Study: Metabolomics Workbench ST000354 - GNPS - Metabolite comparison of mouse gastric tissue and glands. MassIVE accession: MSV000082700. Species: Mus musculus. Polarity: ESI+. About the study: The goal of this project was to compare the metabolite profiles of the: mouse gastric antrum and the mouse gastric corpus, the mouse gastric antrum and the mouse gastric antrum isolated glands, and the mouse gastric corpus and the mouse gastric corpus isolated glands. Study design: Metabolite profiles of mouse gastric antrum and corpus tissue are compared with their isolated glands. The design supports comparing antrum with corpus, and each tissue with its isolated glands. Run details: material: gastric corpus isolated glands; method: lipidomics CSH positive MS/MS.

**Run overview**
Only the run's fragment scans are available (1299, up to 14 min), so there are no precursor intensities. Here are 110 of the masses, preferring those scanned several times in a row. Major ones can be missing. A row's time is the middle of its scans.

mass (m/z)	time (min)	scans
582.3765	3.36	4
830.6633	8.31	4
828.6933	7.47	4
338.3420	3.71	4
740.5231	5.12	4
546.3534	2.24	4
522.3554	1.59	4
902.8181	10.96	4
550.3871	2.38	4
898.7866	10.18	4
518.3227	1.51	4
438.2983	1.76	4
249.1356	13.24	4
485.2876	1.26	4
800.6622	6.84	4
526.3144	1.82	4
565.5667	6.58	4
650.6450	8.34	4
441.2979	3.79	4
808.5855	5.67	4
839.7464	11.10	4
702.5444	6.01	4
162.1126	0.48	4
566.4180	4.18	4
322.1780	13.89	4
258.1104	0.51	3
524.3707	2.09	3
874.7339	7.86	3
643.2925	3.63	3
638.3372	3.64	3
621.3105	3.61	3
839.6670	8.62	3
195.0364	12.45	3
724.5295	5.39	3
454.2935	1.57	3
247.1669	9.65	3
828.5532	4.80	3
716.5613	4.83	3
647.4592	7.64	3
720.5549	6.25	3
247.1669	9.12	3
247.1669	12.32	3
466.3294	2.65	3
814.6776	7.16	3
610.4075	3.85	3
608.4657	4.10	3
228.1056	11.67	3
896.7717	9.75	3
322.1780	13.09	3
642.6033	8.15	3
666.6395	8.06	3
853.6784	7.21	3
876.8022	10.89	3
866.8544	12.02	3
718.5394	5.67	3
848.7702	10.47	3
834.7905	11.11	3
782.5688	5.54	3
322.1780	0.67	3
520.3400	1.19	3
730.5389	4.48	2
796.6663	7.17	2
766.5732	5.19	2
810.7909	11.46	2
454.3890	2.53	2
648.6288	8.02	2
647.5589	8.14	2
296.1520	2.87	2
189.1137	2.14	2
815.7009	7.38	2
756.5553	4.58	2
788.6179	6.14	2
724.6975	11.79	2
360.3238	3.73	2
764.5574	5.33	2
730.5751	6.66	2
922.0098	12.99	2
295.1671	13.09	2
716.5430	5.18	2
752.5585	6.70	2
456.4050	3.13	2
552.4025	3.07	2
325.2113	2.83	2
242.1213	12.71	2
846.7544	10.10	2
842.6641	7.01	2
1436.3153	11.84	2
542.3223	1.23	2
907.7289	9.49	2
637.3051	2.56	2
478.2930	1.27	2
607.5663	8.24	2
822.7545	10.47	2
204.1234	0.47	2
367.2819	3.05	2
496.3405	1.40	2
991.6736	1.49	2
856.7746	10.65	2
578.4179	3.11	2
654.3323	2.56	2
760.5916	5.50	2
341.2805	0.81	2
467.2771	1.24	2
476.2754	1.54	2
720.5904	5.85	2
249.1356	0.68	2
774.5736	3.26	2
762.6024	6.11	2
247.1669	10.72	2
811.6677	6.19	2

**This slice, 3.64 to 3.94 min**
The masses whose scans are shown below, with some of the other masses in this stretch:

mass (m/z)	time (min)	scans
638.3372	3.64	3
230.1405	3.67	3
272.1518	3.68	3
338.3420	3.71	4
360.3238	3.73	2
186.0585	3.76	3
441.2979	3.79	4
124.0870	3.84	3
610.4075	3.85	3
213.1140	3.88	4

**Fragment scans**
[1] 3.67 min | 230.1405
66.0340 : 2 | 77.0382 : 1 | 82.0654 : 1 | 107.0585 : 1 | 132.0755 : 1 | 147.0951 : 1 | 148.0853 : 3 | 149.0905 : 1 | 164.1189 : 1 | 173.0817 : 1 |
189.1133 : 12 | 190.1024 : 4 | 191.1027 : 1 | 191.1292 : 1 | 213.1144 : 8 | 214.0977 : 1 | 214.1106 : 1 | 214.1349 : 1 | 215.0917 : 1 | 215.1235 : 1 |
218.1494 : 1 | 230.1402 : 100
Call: Ion formula probably C12H16N5+.

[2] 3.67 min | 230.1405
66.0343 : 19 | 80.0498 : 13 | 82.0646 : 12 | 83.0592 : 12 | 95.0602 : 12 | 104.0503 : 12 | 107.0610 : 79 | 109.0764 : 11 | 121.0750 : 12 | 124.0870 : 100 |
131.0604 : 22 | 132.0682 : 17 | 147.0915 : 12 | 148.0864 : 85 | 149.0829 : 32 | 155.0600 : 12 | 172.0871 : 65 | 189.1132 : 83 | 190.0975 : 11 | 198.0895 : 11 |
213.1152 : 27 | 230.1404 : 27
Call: The ion is C12H16N5+.
Peak assignments: 230.1404 = C12H16N5+ (precursor) | 198.0895 = C11H10N4+• | 189.1132 = C10H13N4+ loss of C2H3N | 172.0871 = C10H10N3+ loss of C2H6N2 | 155.0600 = C10H7N2+ loss of C2H9N3 | 149.0829 = C7H9N4+ loss of C5H7N | 148.0864 = C8H10N3+ loss of C4H6N2 | 147.0915 = C9H11N2+ loss of C3H5N3 | 132.0682 = C8H8N2+• | 131.0604 = C8H7N2+ loss of C4H9N3 | 124.0870 = C6H10N3+ | 121.0750 = C7H9N2+ | 109.0764 = C6H9N2+ | 107.0610 = C6H7N2+ | 104.0503 = C7H6N+ | 95.0602 = C5H7N2+ | 82.0646 = C5H8N+ | 80.0498 = C5H6N+ | 66.0343 = C4H4N+

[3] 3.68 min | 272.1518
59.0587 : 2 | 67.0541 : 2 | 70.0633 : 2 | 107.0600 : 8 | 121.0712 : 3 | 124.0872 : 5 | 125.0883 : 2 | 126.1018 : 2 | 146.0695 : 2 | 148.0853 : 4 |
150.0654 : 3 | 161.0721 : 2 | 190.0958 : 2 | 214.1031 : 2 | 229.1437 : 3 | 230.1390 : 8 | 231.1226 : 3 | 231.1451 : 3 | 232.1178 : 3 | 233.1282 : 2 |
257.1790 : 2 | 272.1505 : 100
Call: Small ions: 107.0600 C6H7N2+, 67.0541 C5H7+. Formula: undetermined. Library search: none.

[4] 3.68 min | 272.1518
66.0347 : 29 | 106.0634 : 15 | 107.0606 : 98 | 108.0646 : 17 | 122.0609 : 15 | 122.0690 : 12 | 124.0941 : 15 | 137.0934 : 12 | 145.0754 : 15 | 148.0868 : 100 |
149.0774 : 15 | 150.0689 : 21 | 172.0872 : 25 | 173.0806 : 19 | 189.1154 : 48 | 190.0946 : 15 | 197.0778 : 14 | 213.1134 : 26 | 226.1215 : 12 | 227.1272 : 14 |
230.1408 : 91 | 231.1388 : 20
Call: Mass differences fit C2H2O to 230.1408. Small ions: 148.0868 C8H10N3+, 145.0754 C9H9N2+, 107.0606 C6H7N2+. Formula: undetermined. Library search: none.

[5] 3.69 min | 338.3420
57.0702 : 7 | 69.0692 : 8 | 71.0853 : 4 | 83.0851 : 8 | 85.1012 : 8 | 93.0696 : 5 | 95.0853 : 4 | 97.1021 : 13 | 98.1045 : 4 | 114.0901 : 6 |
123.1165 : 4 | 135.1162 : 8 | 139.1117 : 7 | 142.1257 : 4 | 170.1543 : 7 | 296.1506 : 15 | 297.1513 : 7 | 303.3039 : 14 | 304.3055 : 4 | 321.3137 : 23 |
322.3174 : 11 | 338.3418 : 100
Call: The ion is C22H44NO+.
Peak assignments: 338.3418 = C22H44NO+ (precursor) | 321.3137 = C22H41O+ loss of NH3 | 303.3039 = C22H39+ loss of H2O + NH3 | 170.1543 = C10H20NO+ | 139.1117 = C9H15O+ | 135.1162 = C10H15+ | 123.1165 = C9H15+ | 97.1021 = C7H13+ | 95.0853 = C7H11+ | 93.0696 = C7H9+ | 85.1012 = C6H13+ | 83.0851 = C6H11+ | 71.0853 = C5H11+ | 69.0692 = C5H9+ | 57.0702 = C4H9+

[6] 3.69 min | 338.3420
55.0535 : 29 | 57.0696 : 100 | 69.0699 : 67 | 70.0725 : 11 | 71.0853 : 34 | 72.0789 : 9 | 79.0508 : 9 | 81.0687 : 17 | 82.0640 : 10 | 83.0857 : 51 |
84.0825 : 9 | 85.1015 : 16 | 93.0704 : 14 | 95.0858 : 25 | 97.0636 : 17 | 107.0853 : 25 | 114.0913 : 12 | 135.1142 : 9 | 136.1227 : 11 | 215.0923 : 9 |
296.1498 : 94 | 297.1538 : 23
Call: The ion is C22H44NO+. This scan alone may not settle the call.
Peak assignments: 114.0913 = C6H12NO+ | 107.0853 = C8H11+ | 95.0858 = C7H11+ | 93.0704 = C7H9+ | 85.1015 = C6H13+ | 83.0857 = C6H11+ | 71.0853 = C5H11+ | 69.0699 = C5H9+ | 57.0696 = C4H9+ | 55.0535 = C4H7+

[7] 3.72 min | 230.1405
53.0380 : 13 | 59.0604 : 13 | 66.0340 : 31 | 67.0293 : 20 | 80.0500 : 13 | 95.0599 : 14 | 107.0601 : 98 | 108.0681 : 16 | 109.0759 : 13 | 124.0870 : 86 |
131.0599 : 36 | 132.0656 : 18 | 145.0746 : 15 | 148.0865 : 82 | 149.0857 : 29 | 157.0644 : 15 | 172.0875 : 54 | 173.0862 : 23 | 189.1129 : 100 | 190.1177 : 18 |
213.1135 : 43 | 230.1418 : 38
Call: Ion formula probably C12H16N5+.
Peak assignments: 230.1418 = C12H16N5+ (precursor) | 213.1135 = C12H13N4+ loss of NH3 | 189.1129 = C10H13N4+ loss of C2H3N | 172.0875 = C10H10N3+ loss of C2H6N2 | 148.0865 = C8H10N3+ loss of C4H6N2 | 131.0599 = C8H7N2+ loss of C4H9N3 | 124.0870 = C6H10N3+ | 109.0759 = C6H9N2+ | 108.0681 = C6H8N2+• | 107.0601 = C6H7N2+ | 95.0599 = C5H7N2+ | 80.0500 = C5H6N+ | 67.0293 = C3H3N2+ | 66.0340 = C4H4N+ | 59.0604 = C2H7N2+ | 53.0380 = C4H5+

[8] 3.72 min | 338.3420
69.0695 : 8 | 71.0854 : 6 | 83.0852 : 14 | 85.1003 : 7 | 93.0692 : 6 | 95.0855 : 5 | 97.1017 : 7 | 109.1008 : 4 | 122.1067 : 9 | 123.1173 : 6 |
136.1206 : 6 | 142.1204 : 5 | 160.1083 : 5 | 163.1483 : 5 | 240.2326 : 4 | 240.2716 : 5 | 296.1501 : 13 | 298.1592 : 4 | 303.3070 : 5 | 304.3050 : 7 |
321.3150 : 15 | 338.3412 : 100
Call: The ion is C22H44NO+.

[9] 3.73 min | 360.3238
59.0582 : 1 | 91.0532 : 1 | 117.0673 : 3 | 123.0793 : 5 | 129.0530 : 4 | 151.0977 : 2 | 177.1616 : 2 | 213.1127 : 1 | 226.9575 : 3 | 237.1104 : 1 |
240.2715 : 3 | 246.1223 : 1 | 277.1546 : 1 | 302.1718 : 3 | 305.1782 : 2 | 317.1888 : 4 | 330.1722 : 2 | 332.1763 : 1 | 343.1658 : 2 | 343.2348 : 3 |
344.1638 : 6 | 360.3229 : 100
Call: The ion is C22H43NNaO+. This ion alone may not settle the call.

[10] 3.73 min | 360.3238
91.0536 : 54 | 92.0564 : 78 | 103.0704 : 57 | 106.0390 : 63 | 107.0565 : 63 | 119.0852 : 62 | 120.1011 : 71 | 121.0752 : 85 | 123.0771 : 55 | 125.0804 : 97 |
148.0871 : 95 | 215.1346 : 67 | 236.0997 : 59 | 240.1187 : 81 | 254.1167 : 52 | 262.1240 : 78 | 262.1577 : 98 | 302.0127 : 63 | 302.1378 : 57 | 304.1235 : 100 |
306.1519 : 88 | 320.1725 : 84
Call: The ion is C22H43NNaO+. This ion alone may not settle the call. Some main peaks are unassigned, so the spectrum may be mixed.

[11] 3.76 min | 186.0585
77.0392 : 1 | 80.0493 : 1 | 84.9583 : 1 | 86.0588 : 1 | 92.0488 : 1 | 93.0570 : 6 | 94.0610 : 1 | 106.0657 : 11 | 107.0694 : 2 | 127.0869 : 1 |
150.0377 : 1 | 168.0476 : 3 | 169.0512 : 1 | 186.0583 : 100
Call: Likely formula C8H11NO2S ([M+H]+, ion C8H12NO2S+).
Peak assignments: 186.0583 = C8H12NO2S+ (precursor) | 168.0476 = C8H10NOS+ loss of H2O | 150.0377 = C8H8NS+ loss of 2 H2O | 106.0657 = C7H8N+ loss of CH4O2S | 93.0570 = C6H7N+• | 92.0488 = C6H6N+ loss of C2H6O2S | 80.0493 = C5H6N+ | 77.0392 = C6H5+

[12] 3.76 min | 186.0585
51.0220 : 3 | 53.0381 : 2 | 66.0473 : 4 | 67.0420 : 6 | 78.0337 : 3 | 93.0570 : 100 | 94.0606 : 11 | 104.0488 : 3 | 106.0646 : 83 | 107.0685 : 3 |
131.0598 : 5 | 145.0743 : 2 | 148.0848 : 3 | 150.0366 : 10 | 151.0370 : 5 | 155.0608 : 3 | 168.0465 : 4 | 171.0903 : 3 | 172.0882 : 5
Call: Likely formula C8H11NO2S ([M+H]+, ion C8H12NO2S+). Likely class: Pyridines and derivatives.
Peak assignments: 150.0366 = C8H8NS+ loss of 2 H2O | 106.0646 = C7H8N+ loss of CH4O2S | 93.0570 = C6H7N+•

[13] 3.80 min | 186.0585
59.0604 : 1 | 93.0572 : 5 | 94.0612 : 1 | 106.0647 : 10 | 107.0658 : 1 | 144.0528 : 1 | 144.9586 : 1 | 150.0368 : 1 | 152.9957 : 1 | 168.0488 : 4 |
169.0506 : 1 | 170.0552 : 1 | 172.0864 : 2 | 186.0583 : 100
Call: Likely formula C8H11NO2S ([M+H]+, ion C8H12NO2S+). Likely class: Pyridines and derivatives. This scan alone may not settle the call.
Peak assignments: 186.0583 = C8H12NO2S+ (precursor) | 150.0368 = C8H8NS+ loss of 2 H2O | 106.0647 = C7H8N+ loss of CH4O2S | 93.0572 = C6H7N+•

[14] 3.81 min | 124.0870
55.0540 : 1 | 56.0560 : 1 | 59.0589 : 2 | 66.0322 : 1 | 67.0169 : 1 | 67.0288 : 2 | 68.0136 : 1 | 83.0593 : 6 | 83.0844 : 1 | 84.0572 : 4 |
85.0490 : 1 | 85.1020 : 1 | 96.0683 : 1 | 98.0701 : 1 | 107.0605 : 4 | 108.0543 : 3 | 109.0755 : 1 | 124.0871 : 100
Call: The ion is C6H10N3+.

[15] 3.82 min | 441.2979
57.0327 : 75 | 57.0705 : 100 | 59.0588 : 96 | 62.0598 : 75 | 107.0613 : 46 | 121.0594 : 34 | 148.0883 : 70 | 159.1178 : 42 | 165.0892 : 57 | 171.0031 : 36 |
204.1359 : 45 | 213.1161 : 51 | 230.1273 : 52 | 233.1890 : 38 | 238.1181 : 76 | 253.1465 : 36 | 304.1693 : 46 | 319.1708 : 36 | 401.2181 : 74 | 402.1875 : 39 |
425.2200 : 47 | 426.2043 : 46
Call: [M+Na]+ of C26H42O4; a weak lead is Diisononyl phthalate, CC(C)CCCCCCOC(=O)c1ccccc1C(=O)OCCCCCCC(C)C or something close to it. Some main peaks are unassigned, so the spectrum may be mixed.

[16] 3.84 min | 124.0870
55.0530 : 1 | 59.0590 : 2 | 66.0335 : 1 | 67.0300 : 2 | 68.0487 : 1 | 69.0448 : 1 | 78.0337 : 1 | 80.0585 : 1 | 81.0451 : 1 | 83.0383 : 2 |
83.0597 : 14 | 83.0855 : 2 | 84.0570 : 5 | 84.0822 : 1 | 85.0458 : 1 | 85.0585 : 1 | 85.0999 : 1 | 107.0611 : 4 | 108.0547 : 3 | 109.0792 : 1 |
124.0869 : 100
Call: The ion is C6H10N3+.
Peak assignments: 124.0869 = C6H10N3+ (precursor) | 108.0547 = C5H6N3+ loss of CH4 | 107.0611 = C6H7N2+ loss of NH3 | 83.0597 = C4H7N2+ loss of C2H3N | 81.0451 = C4H5N2+ loss of C2H5N | 78.0337 = C5H4N+ loss of CH6N2 | 69.0448 = C3H5N2+ loss of C3H5N | 68.0487 = C4H6N+ loss of C2H4N2

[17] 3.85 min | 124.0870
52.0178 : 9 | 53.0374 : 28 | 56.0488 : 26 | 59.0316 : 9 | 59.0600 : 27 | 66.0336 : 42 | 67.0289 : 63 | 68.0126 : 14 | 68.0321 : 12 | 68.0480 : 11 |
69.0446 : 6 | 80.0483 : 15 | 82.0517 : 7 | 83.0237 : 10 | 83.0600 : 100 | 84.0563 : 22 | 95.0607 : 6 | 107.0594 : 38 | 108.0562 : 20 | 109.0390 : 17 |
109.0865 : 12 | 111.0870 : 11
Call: The ion is C6H10N3+. Likely class: Diazines.
Peak assignments: 108.0562 = C5H6N3+ loss of CH4 | 107.0594 = C6H7N2+ loss of NH3 | 95.0607 = C5H7N2+ loss of CH3N | 84.0563 = C3H6N3+ loss of C3H4 | 83.0600 = C4H7N2+ loss of C2H3N | 69.0446 = C3H5N2+ loss of C3H5N | 67.0289 = C3H3N2+ loss of C3H7N | 66.0336 = C4H4N+ loss of C2H6N2 | 59.0600 = C2H7N2+ loss of C4H3N | 56.0488 = C3H6N+ loss of C3H4N2 | 52.0178 = C3H2N+ loss of C3H8N2

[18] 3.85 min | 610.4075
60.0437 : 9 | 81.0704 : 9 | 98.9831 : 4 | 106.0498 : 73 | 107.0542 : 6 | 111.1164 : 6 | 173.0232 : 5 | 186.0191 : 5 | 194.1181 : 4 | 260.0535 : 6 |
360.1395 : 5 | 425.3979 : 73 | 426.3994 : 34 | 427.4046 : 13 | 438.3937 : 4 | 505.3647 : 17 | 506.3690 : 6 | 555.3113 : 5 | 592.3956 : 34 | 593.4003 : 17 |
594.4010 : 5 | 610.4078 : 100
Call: Tentatively the lipid LPS 24:0 (C30H60NO9P, [M+H]+). This scan alone may not settle the call.
Peak assignments: 610.4078 = C30H61NO9P+ (precursor) | 592.3956 = C30H59NO8P+ loss of H2O | 505.3647 = C27H54O6P+ | 438.3937 = C27H52NO3+ | 425.3979 = C27H53O3+ | 260.0535 = C6H15NO8P+ | 194.1181 = C11H16NO2+ | 111.1164 = C8H15+ | 106.0498 = C3H8NO3+ | 98.9831 = H4O4P+ | 81.0704 = C6H9+ | 60.0437 = C2H6NO+

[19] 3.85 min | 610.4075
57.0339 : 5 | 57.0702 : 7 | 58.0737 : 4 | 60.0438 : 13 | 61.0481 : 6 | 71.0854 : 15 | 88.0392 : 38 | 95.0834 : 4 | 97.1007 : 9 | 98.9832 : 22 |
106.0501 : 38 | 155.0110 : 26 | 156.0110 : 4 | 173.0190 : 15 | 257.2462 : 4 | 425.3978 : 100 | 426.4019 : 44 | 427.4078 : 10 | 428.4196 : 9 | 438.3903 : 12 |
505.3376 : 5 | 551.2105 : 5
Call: Tentatively the lipid LPS 24:0 (C30H60NO9P, [M+H]+).
Peak assignments: 425.3978 = C27H53O3+ | 155.0110 = C3H8O5P+ | 106.0501 = C3H8NO3+ | 98.9832 = H4O4P+ | 97.1007 = C7H13+ | 88.0392 = C3H6NO2+ | 71.0854 = C5H11+ | 60.0438 = C2H6NO+ | 57.0702 = C4H9+ | 57.0339 = C3H5O+

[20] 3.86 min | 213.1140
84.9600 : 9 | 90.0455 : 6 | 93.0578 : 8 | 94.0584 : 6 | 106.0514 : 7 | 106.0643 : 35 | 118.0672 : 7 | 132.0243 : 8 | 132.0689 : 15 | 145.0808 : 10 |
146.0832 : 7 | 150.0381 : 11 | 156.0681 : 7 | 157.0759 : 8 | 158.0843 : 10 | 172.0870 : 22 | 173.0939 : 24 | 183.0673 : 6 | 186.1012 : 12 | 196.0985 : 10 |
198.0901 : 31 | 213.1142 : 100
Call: Ion formula probably C12H13N4+.
Peak assignments: 213.1142 = C12H13N4+ (precursor) | 198.0901 = C11H10N4+• | 183.0673 = C10H7N4+ loss of C2H6 | 173.0939 = C10H11N3+• | 172.0870 = C10H10N3+ loss of C2H3N | 158.0843 = C10H10N2+• | 157.0759 = C10H9N2+ loss of C2H4N2 | 156.0681 = C10H8N2+• | 146.0832 = C9H10N2+• | 132.0689 = C8H8N2+• | 106.0643 = C7H8N+ | 93.0578 = C6H7N+• | 90.0455 = C7H6+•

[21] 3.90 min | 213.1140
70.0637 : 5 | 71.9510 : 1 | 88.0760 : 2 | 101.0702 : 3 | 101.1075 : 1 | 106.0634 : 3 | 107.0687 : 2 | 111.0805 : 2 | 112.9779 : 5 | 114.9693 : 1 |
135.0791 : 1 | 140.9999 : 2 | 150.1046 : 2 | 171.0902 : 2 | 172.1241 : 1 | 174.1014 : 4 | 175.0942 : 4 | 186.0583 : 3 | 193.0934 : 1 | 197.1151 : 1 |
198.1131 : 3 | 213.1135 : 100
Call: Small ions: 111.0805 C7H11O+, 101.1075 C5H13N2+. Formula: undetermined. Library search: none.

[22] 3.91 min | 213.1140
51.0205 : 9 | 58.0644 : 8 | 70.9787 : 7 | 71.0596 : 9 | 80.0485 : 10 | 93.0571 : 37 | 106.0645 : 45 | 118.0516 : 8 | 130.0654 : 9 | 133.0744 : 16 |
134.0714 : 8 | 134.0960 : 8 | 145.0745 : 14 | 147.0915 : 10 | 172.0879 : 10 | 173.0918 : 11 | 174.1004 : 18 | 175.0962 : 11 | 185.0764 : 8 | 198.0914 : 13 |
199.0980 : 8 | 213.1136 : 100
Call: Ion formula probably C12H13N4+. This ion alone may not settle the call.
Peak assignments: 213.1136 = C12H13N4+ (precursor) | 199.0980 = C11H11N4+ loss of CH2 | 147.0915 = C9H11N2+ loss of C3H2N2 | 134.0714 = C7H8N3+ loss of C5H5N | 130.0654 = C9H8N+ loss of C3H5N3 | 118.0516 = C7H6N2+• | 106.0645 = C7H8N+ | 93.0571 = C6H7N+• | 80.0485 = C5H6N+ | 71.0596 = C3H7N2+ | 58.0644 = C3H8N+

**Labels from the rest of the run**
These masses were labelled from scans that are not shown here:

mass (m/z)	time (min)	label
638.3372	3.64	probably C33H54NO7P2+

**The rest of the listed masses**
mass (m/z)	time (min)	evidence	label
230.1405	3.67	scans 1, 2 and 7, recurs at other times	tentatively C12H16N5+ (perhaps background, or a peak's tail)
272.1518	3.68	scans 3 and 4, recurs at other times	unknown (perhaps background, or a peak's tail)
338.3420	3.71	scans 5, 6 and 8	C22H44NO+
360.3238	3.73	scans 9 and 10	probably C22H43NNaO+
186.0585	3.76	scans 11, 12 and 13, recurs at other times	probably C8H11NO2S [M+H]+ (perhaps background, or a peak's tail)
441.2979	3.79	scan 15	tentatively Diisononyl phthalate or an isomer, C26H42O4 [M+Na]+ (the spectrum may be mixed), usually a lab contaminant
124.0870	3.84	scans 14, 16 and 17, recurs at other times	probably C6H10N3+ (perhaps background, or a peak's tail)
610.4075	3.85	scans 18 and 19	tentatively LPS 24:0, C30H60NO9P [M+H]+
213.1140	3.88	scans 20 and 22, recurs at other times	tentatively C12H13N4+ (perhaps background, or a peak's tail)